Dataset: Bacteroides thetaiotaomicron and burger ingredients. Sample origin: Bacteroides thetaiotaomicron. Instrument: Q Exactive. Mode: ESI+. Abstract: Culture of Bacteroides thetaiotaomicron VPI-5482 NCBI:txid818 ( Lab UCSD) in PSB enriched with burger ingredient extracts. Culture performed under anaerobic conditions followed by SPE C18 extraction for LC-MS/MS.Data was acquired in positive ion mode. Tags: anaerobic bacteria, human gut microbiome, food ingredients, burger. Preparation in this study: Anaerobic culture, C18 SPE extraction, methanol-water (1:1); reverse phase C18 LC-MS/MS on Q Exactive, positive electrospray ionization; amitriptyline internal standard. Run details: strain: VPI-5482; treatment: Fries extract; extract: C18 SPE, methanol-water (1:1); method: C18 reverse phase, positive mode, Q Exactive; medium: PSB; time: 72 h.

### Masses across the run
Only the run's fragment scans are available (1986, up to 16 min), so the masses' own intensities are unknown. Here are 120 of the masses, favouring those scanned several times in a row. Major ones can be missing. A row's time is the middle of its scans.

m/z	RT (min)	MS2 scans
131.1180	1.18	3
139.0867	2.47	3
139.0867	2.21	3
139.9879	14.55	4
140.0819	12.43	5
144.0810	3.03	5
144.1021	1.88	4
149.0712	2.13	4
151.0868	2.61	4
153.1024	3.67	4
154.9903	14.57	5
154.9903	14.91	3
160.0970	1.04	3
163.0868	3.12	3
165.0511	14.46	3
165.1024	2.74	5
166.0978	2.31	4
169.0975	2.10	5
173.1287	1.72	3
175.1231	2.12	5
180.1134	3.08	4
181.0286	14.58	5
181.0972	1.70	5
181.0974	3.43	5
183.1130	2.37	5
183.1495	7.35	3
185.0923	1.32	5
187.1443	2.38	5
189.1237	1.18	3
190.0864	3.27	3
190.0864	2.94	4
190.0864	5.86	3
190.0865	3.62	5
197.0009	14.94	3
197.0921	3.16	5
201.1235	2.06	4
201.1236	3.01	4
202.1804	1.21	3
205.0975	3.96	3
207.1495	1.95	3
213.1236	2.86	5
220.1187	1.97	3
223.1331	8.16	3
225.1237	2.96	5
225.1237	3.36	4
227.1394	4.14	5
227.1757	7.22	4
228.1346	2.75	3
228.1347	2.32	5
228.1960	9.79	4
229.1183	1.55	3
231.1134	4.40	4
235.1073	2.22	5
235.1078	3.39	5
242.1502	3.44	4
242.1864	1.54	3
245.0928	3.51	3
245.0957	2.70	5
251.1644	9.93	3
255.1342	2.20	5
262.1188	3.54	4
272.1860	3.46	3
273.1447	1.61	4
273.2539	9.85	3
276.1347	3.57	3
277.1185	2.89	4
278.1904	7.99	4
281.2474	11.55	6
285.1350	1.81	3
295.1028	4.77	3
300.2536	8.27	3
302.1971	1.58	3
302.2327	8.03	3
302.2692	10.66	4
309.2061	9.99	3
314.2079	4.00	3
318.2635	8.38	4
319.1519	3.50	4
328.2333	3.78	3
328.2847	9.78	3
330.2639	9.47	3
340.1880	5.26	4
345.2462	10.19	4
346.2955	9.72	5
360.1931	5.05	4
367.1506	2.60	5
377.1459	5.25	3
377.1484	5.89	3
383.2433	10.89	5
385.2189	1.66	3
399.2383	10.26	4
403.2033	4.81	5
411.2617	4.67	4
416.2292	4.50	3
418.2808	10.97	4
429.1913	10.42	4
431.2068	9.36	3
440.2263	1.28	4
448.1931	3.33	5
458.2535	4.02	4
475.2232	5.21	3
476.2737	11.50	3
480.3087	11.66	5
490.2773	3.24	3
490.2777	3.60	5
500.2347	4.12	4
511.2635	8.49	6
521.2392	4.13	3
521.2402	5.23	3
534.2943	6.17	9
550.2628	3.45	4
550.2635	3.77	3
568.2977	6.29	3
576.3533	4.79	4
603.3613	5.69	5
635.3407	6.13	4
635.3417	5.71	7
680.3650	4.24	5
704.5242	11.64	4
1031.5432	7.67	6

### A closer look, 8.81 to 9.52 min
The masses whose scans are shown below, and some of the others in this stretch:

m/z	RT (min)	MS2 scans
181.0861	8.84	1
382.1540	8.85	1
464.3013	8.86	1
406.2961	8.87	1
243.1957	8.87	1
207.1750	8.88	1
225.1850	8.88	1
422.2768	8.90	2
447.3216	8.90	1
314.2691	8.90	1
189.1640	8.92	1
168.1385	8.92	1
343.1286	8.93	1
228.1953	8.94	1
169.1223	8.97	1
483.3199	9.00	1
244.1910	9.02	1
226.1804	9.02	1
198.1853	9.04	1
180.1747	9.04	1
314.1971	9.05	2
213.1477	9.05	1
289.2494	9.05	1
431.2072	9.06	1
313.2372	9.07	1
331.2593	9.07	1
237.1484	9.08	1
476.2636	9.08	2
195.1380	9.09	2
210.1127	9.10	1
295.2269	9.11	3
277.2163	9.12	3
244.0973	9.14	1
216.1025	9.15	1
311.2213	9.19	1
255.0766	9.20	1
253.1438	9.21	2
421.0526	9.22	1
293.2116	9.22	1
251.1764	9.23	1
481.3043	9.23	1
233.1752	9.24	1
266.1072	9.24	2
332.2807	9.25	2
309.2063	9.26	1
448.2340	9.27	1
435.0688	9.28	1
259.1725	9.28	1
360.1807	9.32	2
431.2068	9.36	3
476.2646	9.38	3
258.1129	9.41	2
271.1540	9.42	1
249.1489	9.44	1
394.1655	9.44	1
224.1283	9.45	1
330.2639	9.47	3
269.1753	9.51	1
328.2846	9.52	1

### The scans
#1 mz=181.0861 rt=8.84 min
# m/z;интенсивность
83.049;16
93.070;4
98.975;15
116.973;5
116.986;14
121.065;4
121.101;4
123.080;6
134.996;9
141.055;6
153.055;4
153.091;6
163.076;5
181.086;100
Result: The ion is C10H13O3+.
Peak formulas, by exact mass: 83.049: C5H7O+ (C5H6O2 lost) | 93.070: C7H9+ (C3H4O3 lost) | 121.065: C8H9O+ (C2H4O2 lost) | 123.080: C8H11O+ (C2H2O2 lost) | 141.055: C7H9O3+ (C3H4 lost) | 153.055: C8H9O3+ (C2H4 lost) | 153.091: C9H13O2+ (CO lost) | 163.076: C10H11O2+ (H2O lost) | 181.086: C10H13O3+ (precursor)

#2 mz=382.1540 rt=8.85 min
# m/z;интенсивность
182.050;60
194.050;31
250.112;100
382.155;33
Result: [M+H]+ of C16H23N5O4S, probably CSc1nc(NCC=C(C)C)c2ncn(C3OC(CO)C(O)C3O)c2n1. Class: Purine nucleosides.
Peak formulas, by exact mass: 182.050: C6H8N5S+ | 194.050: C7H8N5S+ | 250.112: C11H16N5S+ (piece *n1cnc2c(NCC=C(C)C)nc(SC)nc21) | 382.155: C16H24N5O4S+ (precursor)
Chance of each structure for C16H23N5O4S [M+H]+: CSc1nc(NCC=C(C)C)c2ncn(C3OC(CO)C(O)C3O)c2n1 78% | not listed 22%

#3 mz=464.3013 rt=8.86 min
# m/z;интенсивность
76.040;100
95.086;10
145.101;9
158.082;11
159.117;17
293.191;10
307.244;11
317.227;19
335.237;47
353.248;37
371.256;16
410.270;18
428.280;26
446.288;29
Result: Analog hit: glycohyocholic acid | CC(CCC(=O)NCC(=O)O)C1CCC2C3C(O)C(O)C4CC(O)CCC4(C)C3CCC12C | [M+H-H2O]+ | delta +15.9949 | +O. Ion formula C26H42NO6+. The scaffold is a hypothesis.
Peak formulas, by exact mass: 76.040: C2H6NO2+ | 95.086: C7H11+ | 145.101: C11H13+ | 158.082: C7H12NO3+ | 159.117: C12H15+ | 335.237: C24H31O+ | 353.248: C24H33O2+ | 428.280: C26H38NO4+ (2 H2O lost)

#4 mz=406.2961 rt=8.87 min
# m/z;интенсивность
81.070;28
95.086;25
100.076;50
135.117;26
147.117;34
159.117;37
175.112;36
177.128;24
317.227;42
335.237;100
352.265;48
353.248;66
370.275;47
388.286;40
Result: Level 3: related to the [M+H]+ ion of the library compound, CC(CCC(=O)O)C1CCC2C3C(=O)C(O)C4CC(O)CCC4(C)C3CCC12C, with +HN -O (-0.9840 Da). Ion C24H40NO4+, neutral C24H39NO4. The link is tentative.
Peak formulas, by exact mass: 81.070: C6H9+ | 95.086: C7H11+ | 135.117: C10H15+ | 147.117: C11H15+ | 159.117: C12H15+ | 175.112: C12H15O+ | 177.128: C12H17O+ | 317.227: C24H29+ | 335.237: C24H31O+ | 352.265: C24H34NO+ (3 H2O lost) | 353.248: C24H33O2+ (2 H2O + NH3 lost) | 370.275: C24H36NO2+ (2 H2O lost) | 388.286: C24H38NO3+ (H2O lost)

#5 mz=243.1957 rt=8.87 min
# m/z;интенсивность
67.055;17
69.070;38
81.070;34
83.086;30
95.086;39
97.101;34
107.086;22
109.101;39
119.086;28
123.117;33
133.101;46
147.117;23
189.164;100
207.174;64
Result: The ion is C14H27O3+.
Peak formulas, by exact mass: 67.055: C5H7+ | 69.070: C5H9+ | 81.070: C6H9+ | 83.086: C6H11+ | 95.086: C7H11+ | 97.101: C7H13+ | 107.086: C8H11+ | 109.101: C8H13+ | 119.086: C9H11+ | 123.117: C9H15+ | 133.101: C10H13+ | 147.117: C11H15+ | 189.164: C14H21+ (3 H2O lost) | 207.174: C14H23O+ (2 H2O lost)

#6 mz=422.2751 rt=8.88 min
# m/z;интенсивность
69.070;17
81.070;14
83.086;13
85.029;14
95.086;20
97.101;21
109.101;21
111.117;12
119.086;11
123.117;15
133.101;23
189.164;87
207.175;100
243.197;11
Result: Ion C20H40NO8+, likely [M+NH4]+ of C20H36O8; structure open.
Peak formulas, by exact mass: 69.070: C5H9+ | 81.070: C6H9+ | 83.086: C6H11+ | 85.029: C4H5O2+ | 95.086: C7H11+ | 97.101: C7H13+ | 109.101: C8H13+ | 111.117: C8H15+ | 119.086: C9H11+ | 123.117: C9H15+ | 133.101: C10H13+ | 189.164: C14H21+ | 207.175: C14H23O+
Chance of each structure for C20H36O8 [M+NH4]+: CCC(CCCCCC=CCCCC(=O)O)OC1OC(CO)C(O)C(O)C1O 7% | CC(CCCCCCC=CCCCC(=O)O)OC1OC(CO)C(O)C(O)C1O (in silico) 3% | not listed 90%

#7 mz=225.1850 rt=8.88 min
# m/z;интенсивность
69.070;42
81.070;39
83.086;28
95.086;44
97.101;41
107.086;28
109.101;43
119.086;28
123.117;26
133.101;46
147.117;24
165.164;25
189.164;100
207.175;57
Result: The ion is C14H25O2+.
Peak formulas, by exact mass: 69.070: C5H9+ | 81.070: C6H9+ | 83.086: C6H11+ | 95.086: C7H11+ | 97.101: C7H13+ | 107.086: C8H11+ | 109.101: C8H13+ | 119.086: C9H11+ | 123.117: C9H15+ | 147.117: C11H15+ | 165.164: C12H21+ (C2H4O2 lost) | 189.164: C14H21+ (2 H2O lost) | 207.175: C14H23O+ (H2O lost)

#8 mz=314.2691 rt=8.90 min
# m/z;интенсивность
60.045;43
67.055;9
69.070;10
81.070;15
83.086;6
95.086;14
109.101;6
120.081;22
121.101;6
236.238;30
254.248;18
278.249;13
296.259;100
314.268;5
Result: The ion is C18H36NO3+.
Peak formulas, by exact mass: 60.045: C2H6NO+ | 67.055: C5H7+ | 69.070: C5H9+ | 81.070: C6H9+ | 83.086: C6H11+ | 95.086: C7H11+ | 109.101: C8H13+ | 120.081: C8H10N+ | 121.101: C9H13+ | 236.238: C16H30N+ (C2H6O3 lost) | 254.248: C16H32NO+ (C2H4O2 lost) | 278.249: C18H32NO+ (2 H2O lost) | 296.259: C18H34NO2+ (H2O lost) | 314.268: C18H36NO3+ (precursor)

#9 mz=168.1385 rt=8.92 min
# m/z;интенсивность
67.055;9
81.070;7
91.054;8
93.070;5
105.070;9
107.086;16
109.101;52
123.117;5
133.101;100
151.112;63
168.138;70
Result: The ion is C10H18NO+.
Peak formulas, by exact mass: 67.055: C5H7+ | 81.070: C6H9+ (C4H9NO lost) | 91.054: C7H7+ | 93.070: C7H9+ (C3H9NO lost) | 105.070: C8H9+ | 107.086: C8H11+ (C2H7NO lost) | 109.101: C8H13+ (C2H5NO lost) | 123.117: C9H15+ (CH3NO lost) | 133.101: C10H13+ (H2O + NH3 lost) | 151.112: C10H15O+ (NH3 lost) | 168.138: C10H18NO+ (precursor)

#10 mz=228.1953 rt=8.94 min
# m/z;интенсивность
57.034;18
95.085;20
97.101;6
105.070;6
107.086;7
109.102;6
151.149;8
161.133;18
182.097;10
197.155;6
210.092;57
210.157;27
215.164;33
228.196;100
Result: Tentative composition C13H26NO2+. This scan alone may not settle the call.

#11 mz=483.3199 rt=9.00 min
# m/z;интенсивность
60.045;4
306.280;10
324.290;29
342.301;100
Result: Probably PE-Cer 20:0;O3, C22H47N2O7P, as [M+H]+.
Peak formulas, by exact mass: 60.045: C2H6NO+ | 306.280: C20H36NO+ | 324.290: C20H38NO2+ | 342.301: C20H40NO3+

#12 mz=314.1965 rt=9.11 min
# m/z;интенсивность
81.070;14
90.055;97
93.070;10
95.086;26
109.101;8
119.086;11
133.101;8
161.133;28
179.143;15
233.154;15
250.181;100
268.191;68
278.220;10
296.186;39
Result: Ion C16H28NO5+, likely [M+H]+ of C16H27NO5; structure open. Class: Carboxylic acids and derivatives.
Peak formulas, by exact mass: 81.070: C6H9+ | 90.055: C3H8NO2+ | 93.070: C7H9+ | 95.086: C7H11+ | 109.101: C8H13+ | 119.086: C9H11+ | 133.101: C10H13+ | 161.133: C12H17+ | 179.143: C12H19O+ | 233.154: C15H21O2+ | 250.181: C15H24NO2+ (CH2O2 + H2O lost) | 268.191: C15H26NO3+ (CH2O2 lost) | 296.186: C16H26NO4+ (H2O lost)

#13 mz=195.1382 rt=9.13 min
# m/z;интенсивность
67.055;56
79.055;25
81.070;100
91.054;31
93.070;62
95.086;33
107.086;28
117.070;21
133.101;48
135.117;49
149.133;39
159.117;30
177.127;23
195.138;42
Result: The ion is C12H19O2+.
Peak formulas, by exact mass: 67.055: C5H7+ | 79.055: C6H7+ | 81.070: C6H9+ | 91.054: C7H7+ | 93.070: C7H9+ | 95.086: C7H11+ | 107.086: C8H11+ (C4H8O2 lost) | 117.070: C9H9+ | 133.101: C10H13+ (C2H6O2 lost) | 135.117: C10H15+ (C2H4O2 lost) | 149.133: C11H17+ (CH2O2 lost) | 159.117: C12H15+ (2 H2O lost) | 177.127: C12H17O+ (H2O lost) | 195.138: C12H19O2+ (precursor)

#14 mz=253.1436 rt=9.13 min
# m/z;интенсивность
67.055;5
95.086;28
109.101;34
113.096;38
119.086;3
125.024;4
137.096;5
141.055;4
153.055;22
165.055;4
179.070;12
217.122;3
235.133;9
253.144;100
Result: Ion C14H21O4+, likely [M+H]+ of C14H20O4; structure open.
Peak formulas, by exact mass: 67.055: C5H7+ | 95.086: C7H11+ | 109.101: C8H13+ | 113.096: C7H13O+ | 119.086: C9H11+ | 125.024: C6H5O3+ | 137.096: C9H13O+ | 141.055: C7H9O3+ | 153.055: C8H9O3+ | 165.055: C9H9O3+ (C5H12O lost) | 179.070: C10H11O3+ (C4H10O lost) | 217.122: C14H17O2+ (2 H2O lost) | 235.133: C14H19O3+ (H2O lost) | 253.144: C14H21O4+ (precursor)
Chance of each structure for C14H20O4 [M+H]+: 4-hydroxy-3-methyl-6-[(5R)-5-methyl-6-oxoheptyl]pyran-2-one, CC(=O)C(C)CCCCc1cc(O)c(C)c(=O)o1 44% | not listed 56%

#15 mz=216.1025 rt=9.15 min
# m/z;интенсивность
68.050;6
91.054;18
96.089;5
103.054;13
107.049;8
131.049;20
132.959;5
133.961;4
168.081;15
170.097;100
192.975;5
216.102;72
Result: [M+H]+, C13H13NO2, O=C(O)C(Cc1ccccc1)n1cccc1, 3-phenyl-2-pyrrolylpropanoic acid [level 2].
Peak formulas, by exact mass: 68.050: C4H6N+ (piece *n1cccc1) | 91.054: C7H7+ benzyl/tropylium | 103.054: C8H7+ | 107.049: C7H7O+ | 131.049: C9H7O+ (C4H7NO lost) | 168.081: C12H10N+ (CH4O2 lost) | 170.097: C12H12N+ (CH2O2 lost) | 216.102: C13H14NO2+ (precursor)

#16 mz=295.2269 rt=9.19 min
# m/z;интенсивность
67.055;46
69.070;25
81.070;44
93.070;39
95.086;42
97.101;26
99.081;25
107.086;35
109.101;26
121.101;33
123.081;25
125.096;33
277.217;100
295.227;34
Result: The ion is C18H31O3+.
Peak formulas, by exact mass: 67.055: C5H7+ | 69.070: C5H9+ | 81.070: C6H9+ | 93.070: C7H9+ | 95.086: C7H11+ | 97.101: C7H13+ | 99.081: C6H11O+ | 107.086: C8H11+ | 109.101: C8H13+ | 121.101: C9H13+ | 123.081: C8H11O+ | 125.096: C8H13O+ | 277.217: C18H29O2+ (H2O lost) | 295.227: C18H31O3+ (precursor)

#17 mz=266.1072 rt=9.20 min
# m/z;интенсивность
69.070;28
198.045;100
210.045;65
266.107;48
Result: Ion C11H16N5OS+, likely [M+H]+ of C11H15N5OS; structure open. Class: Imidazopyrimidines.
Peak formulas, by exact mass: 69.070: C5H9+ | 198.045: C6H8N5OS+ (C5H8 lost) | 210.045: C7H8N5OS+ (C4H8 lost) | 266.107: C11H16N5OS+ (precursor)
Chance of each structure for C11H15N5OS [M+H]+: CSc1nc(NCC=C(C)C)c2[nH]c(=O)[nH]c2n1 (in silico) 14% | not listed 86%

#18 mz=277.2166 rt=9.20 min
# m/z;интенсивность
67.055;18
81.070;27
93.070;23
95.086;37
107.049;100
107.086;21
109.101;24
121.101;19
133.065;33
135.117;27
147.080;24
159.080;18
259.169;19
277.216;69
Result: The ion is C18H29O2+.
Peak formulas, by exact mass: 67.055: C5H7+ | 81.070: C6H9+ | 93.070: C7H9+ | 95.086: C7H11+ | 107.049: C7H7O+ | 107.086: C8H11+ | 109.101: C8H13+ | 121.101: C9H13+ | 133.065: C9H9O+ | 135.117: C10H15+ | 147.080: C10H11O+ | 277.216: C18H29O2+ (precursor)

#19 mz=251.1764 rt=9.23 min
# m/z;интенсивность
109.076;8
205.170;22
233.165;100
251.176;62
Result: Ion C14H23N2O2+, likely [M+H]+ of C14H22N2O2; structure open.
Peak formulas, by exact mass: 109.076: C6H9N2+ | 205.170: C13H21N2+ (CH2O2 lost) | 233.165: C14H21N2O+ (H2O lost) | 251.176: C14H23N2O2+ (precursor)

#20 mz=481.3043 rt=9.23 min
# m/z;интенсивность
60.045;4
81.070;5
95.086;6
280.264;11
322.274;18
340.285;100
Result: Precursor loses C2H8NO4P to 340.285. By mass alone: 95.086 C7H11+.

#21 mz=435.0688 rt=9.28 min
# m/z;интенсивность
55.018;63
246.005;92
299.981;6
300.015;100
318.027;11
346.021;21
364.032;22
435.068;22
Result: By mass alone: 55.018 C3H3O+. Tentative formulas, best first: C19H19N2O6S2+, score 0.27; C10H21N4O11P2+, score 0.11.

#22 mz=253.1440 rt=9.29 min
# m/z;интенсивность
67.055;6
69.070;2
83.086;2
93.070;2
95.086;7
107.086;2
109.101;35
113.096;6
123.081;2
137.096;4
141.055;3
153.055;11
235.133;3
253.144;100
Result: Ion C14H21O4+, likely [M+H]+ of C14H20O4; structure open.
Peak formulas, by exact mass: 67.055: C5H7+ | 69.070: C5H9+ | 83.086: C6H11+ | 93.070: C7H9+ | 95.086: C7H11+ | 107.086: C8H11+ | 109.101: C8H13+ | 113.096: C7H13O+ | 123.081: C8H11O+ | 137.096: C9H13O+ | 141.055: C7H9O3+ | 153.055: C8H9O3+ | 235.133: C14H19O3+ (H2O lost) | 253.144: C14H21O4+ (precursor)
Chance of each structure for C14H20O4 [M+H]+: 4-hydroxy-3-methyl-6-[(5R)-5-methyl-6-oxoheptyl]pyran-2-one, CC(=O)C(C)CCCCc1cc(O)c(C)c(=O)o1 44% | not listed 56%

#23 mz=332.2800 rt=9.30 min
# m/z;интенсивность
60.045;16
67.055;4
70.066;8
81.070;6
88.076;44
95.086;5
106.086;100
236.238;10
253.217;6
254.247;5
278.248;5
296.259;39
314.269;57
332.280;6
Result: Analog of 3-hydroxytetradecanoyl homoserine (CCCCCCCCCCCC(O)CC(=O)NC(CCO)C(=O)O); mass difference -13.9793, +H2 -O. Likely C18H37NO4, observed as [M+H]+. The scaffold is a hypothesis.
Peak formulas, by exact mass: 60.045: C2H6NO+ | 67.055: C5H7+ | 70.066: C4H8N+ | 81.070: C6H9+ | 88.076: C4H10NO+ | 95.086: C7H11+ | 106.086: C4H12NO2+ | 296.259: C18H34NO2+ (2 H2O lost) | 314.269: C18H36NO3+ (H2O lost) | 332.280: C18H38NO4+ (precursor)

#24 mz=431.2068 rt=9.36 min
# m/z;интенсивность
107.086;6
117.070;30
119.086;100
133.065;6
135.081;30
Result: Tentative composition C24H31O7+.
Peak formulas, by exact mass: 107.086: C8H11+ | 117.070: C9H9+ | 119.086: C9H11+ | 133.065: C9H9O+ | 135.081: C9H11O+

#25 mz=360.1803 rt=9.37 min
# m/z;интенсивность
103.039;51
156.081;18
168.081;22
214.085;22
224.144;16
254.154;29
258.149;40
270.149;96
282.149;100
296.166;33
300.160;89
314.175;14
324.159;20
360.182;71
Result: Ion C20H26NO5+, likely [M+H]+ of C20H25NO5; structure open.
Peak formulas, by exact mass: 103.039: C4H7O3+ | 156.081: C11H10N+ | 168.081: C12H10N+ | 224.144: C16H18N+ | 254.154: C17H20NO+ | 258.149: C16H20NO2+ | 270.149: C17H20NO2+ (C3H6O3 lost) | 282.149: C18H20NO2+ (C2H6O3 lost) | 296.166: C19H22NO2+ (CH2O2 + H2O lost) | 300.160: C18H22NO3+ (C2H4O2 lost) | 314.175: C19H24NO3+ (CH2O2 lost) | 324.159: C20H22NO3+ (2 H2O lost) | 360.182: C20H26NO5+ (precursor)

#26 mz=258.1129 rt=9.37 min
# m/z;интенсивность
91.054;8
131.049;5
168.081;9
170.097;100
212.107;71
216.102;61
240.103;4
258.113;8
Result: Ion C15H16NO3+, likely [M+H]+ of C15H15NO3; structure open.
Peak formulas, by exact mass: 91.054: C7H7+ | 131.049: C9H7O+ | 168.081: C12H10N+ (C3H6O3 lost) | 170.097: C12H12N+ (C3H4O3 lost) | 212.107: C14H14NO+ (CH2O2 lost) | 216.102: C13H14NO2+ (C2H2O lost) | 240.103: C15H14NO2+ (H2O lost) | 258.113: C15H16NO3+ (precursor)
Chance of each structure for C15H15NO3 [M+H]+: CC(=O)c1cccn1C(Cc1ccccc1)C(=O)O (in silico) 21% | 2-(1-benzylpyrrol-3-yl)-3-oxobutanoic acid, CC(=O)C(C(=O)O)c1ccn(Cc2ccccc2)c1 3% | not listed 76%

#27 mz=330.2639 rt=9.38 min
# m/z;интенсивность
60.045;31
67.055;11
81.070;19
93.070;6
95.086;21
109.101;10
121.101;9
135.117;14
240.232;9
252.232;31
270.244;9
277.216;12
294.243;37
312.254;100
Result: Ion C18H36NO4+, likely [M+H]+ of C18H35NO4; structure open.
Peak formulas, by exact mass: 60.045: C2H6NO+ | 67.055: C5H7+ | 81.070: C6H9+ | 93.070: C7H9+ | 95.086: C7H11+ | 109.101: C8H13+ | 121.101: C9H13+ | 135.117: C10H15+ | 240.232: C15H30NO+ (C3H6O3 lost) | 252.232: C16H30NO+ (C2H6O3 lost) | 270.244: C16H32NO2+ (C2H4O2 lost) | 277.216: C18H29O2+ (2 H2O + NH3 lost) | 294.243: C18H32NO2+ (2 H2O lost) | 312.254: C18H34NO3+ (H2O lost)

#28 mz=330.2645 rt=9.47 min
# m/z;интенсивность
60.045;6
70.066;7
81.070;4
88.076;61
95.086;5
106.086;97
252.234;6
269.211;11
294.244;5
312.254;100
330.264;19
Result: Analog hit: a known compound | O=C(CCCCCCCCCO)N(CCO)CCO | [M+H]+ | delta +54.0470 | +C4H6. Ion C18H36NO4+, neutral C18H35NO4. The formula is firmer than the structure.
Peak formulas, by exact mass: 70.066: C4H8N+ | 81.070: C6H9+ | 88.076: C4H10NO+ | 95.086: C7H11+ | 106.086: C4H12NO2+ | 269.211: C16H29O3+ (C2H7NO lost) | 294.244: C18H32NO2+ (2 H2O lost) | 312.254: C18H34NO3+ (H2O lost) | 330.264: C18H36NO4+ (precursor)

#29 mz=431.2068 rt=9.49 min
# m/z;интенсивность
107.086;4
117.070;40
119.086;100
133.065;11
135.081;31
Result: Tentative composition C24H31O7+.
Peak formulas, by exact mass: 107.086: C8H11+ | 117.070: C9H9+ | 119.086: C9H11+ | 133.065: C9H9O+ | 135.081: C9H11O+

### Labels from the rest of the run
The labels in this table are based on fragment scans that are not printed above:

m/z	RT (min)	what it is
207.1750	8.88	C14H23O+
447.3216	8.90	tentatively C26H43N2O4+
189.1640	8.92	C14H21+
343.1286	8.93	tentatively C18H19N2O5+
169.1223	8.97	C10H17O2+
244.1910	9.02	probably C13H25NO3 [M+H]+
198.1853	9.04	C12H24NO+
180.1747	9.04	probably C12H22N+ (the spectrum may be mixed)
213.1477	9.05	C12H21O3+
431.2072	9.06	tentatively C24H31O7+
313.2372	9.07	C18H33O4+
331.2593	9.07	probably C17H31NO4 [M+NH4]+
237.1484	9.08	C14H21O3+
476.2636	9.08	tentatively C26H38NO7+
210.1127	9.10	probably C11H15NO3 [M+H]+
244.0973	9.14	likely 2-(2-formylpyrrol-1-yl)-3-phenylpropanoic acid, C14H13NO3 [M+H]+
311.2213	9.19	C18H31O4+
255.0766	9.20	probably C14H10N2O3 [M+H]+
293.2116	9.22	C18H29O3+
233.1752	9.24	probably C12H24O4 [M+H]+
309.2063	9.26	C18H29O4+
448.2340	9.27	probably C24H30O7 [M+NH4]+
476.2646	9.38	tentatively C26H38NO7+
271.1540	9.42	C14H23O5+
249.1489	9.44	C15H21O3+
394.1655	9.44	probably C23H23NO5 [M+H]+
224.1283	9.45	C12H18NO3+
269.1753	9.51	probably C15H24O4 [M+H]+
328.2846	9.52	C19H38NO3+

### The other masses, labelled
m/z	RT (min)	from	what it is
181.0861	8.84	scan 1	C10H13O3+
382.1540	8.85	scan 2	likely CSc1nc(NCC=C(C)C)c2ncn(C3OC(CO)C(O)C3O)c2n1, C16H23N5O4S [M+H]+
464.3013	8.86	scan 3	C26H42NO6+
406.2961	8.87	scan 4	probably C24H39NO4 [M+H]+
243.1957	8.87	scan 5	C14H27O3+
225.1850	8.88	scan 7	C14H25O2+
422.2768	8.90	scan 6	probably C20H36O8 [M+NH4]+
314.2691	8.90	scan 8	C18H36NO3+
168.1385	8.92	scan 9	C10H18NO+
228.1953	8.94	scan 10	tentatively C13H26NO2+
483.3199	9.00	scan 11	likely PE-Cer 20:0;O3, C22H47N2O7P [M+H]+
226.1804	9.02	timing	probably [M+H-H2O]+ of the molecule that gives 244.1910 (C13H25NO3)
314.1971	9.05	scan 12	probably C16H27NO5 [M+H]+
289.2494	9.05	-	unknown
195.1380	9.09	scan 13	C12H19O2+
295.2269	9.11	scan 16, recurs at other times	C18H31O3+ (perhaps background, or a peak's tail)
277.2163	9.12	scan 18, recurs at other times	C18H29O2+ (perhaps background, or a peak's tail)
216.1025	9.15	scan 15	putatively 3-phenyl-2-pyrrolylpropanoic acid, C13H13NO2 [M+H]+
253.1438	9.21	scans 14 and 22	probably C14H20O4 [M+H]+
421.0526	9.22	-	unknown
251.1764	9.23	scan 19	probably C14H22N2O2 [M+H]+
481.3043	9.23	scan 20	unknown
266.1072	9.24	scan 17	probably C11H15N5OS [M+H]+
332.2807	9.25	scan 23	probably C18H37NO4 [M+H]+
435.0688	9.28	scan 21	unknown
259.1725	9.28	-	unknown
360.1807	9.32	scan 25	probably C20H25NO5 [M+H]+
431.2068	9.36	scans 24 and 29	tentatively C24H31O7+
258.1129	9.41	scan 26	probably C15H15NO3 [M+H]+
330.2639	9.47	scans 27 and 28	probably C18H35NO4 [M+H]+

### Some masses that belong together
- At 9.02 min, 2 masses probably come from one molecule, C13H25NO3: 244.1910 [M+H]+ and 226.1804 [M+H-H2O]+.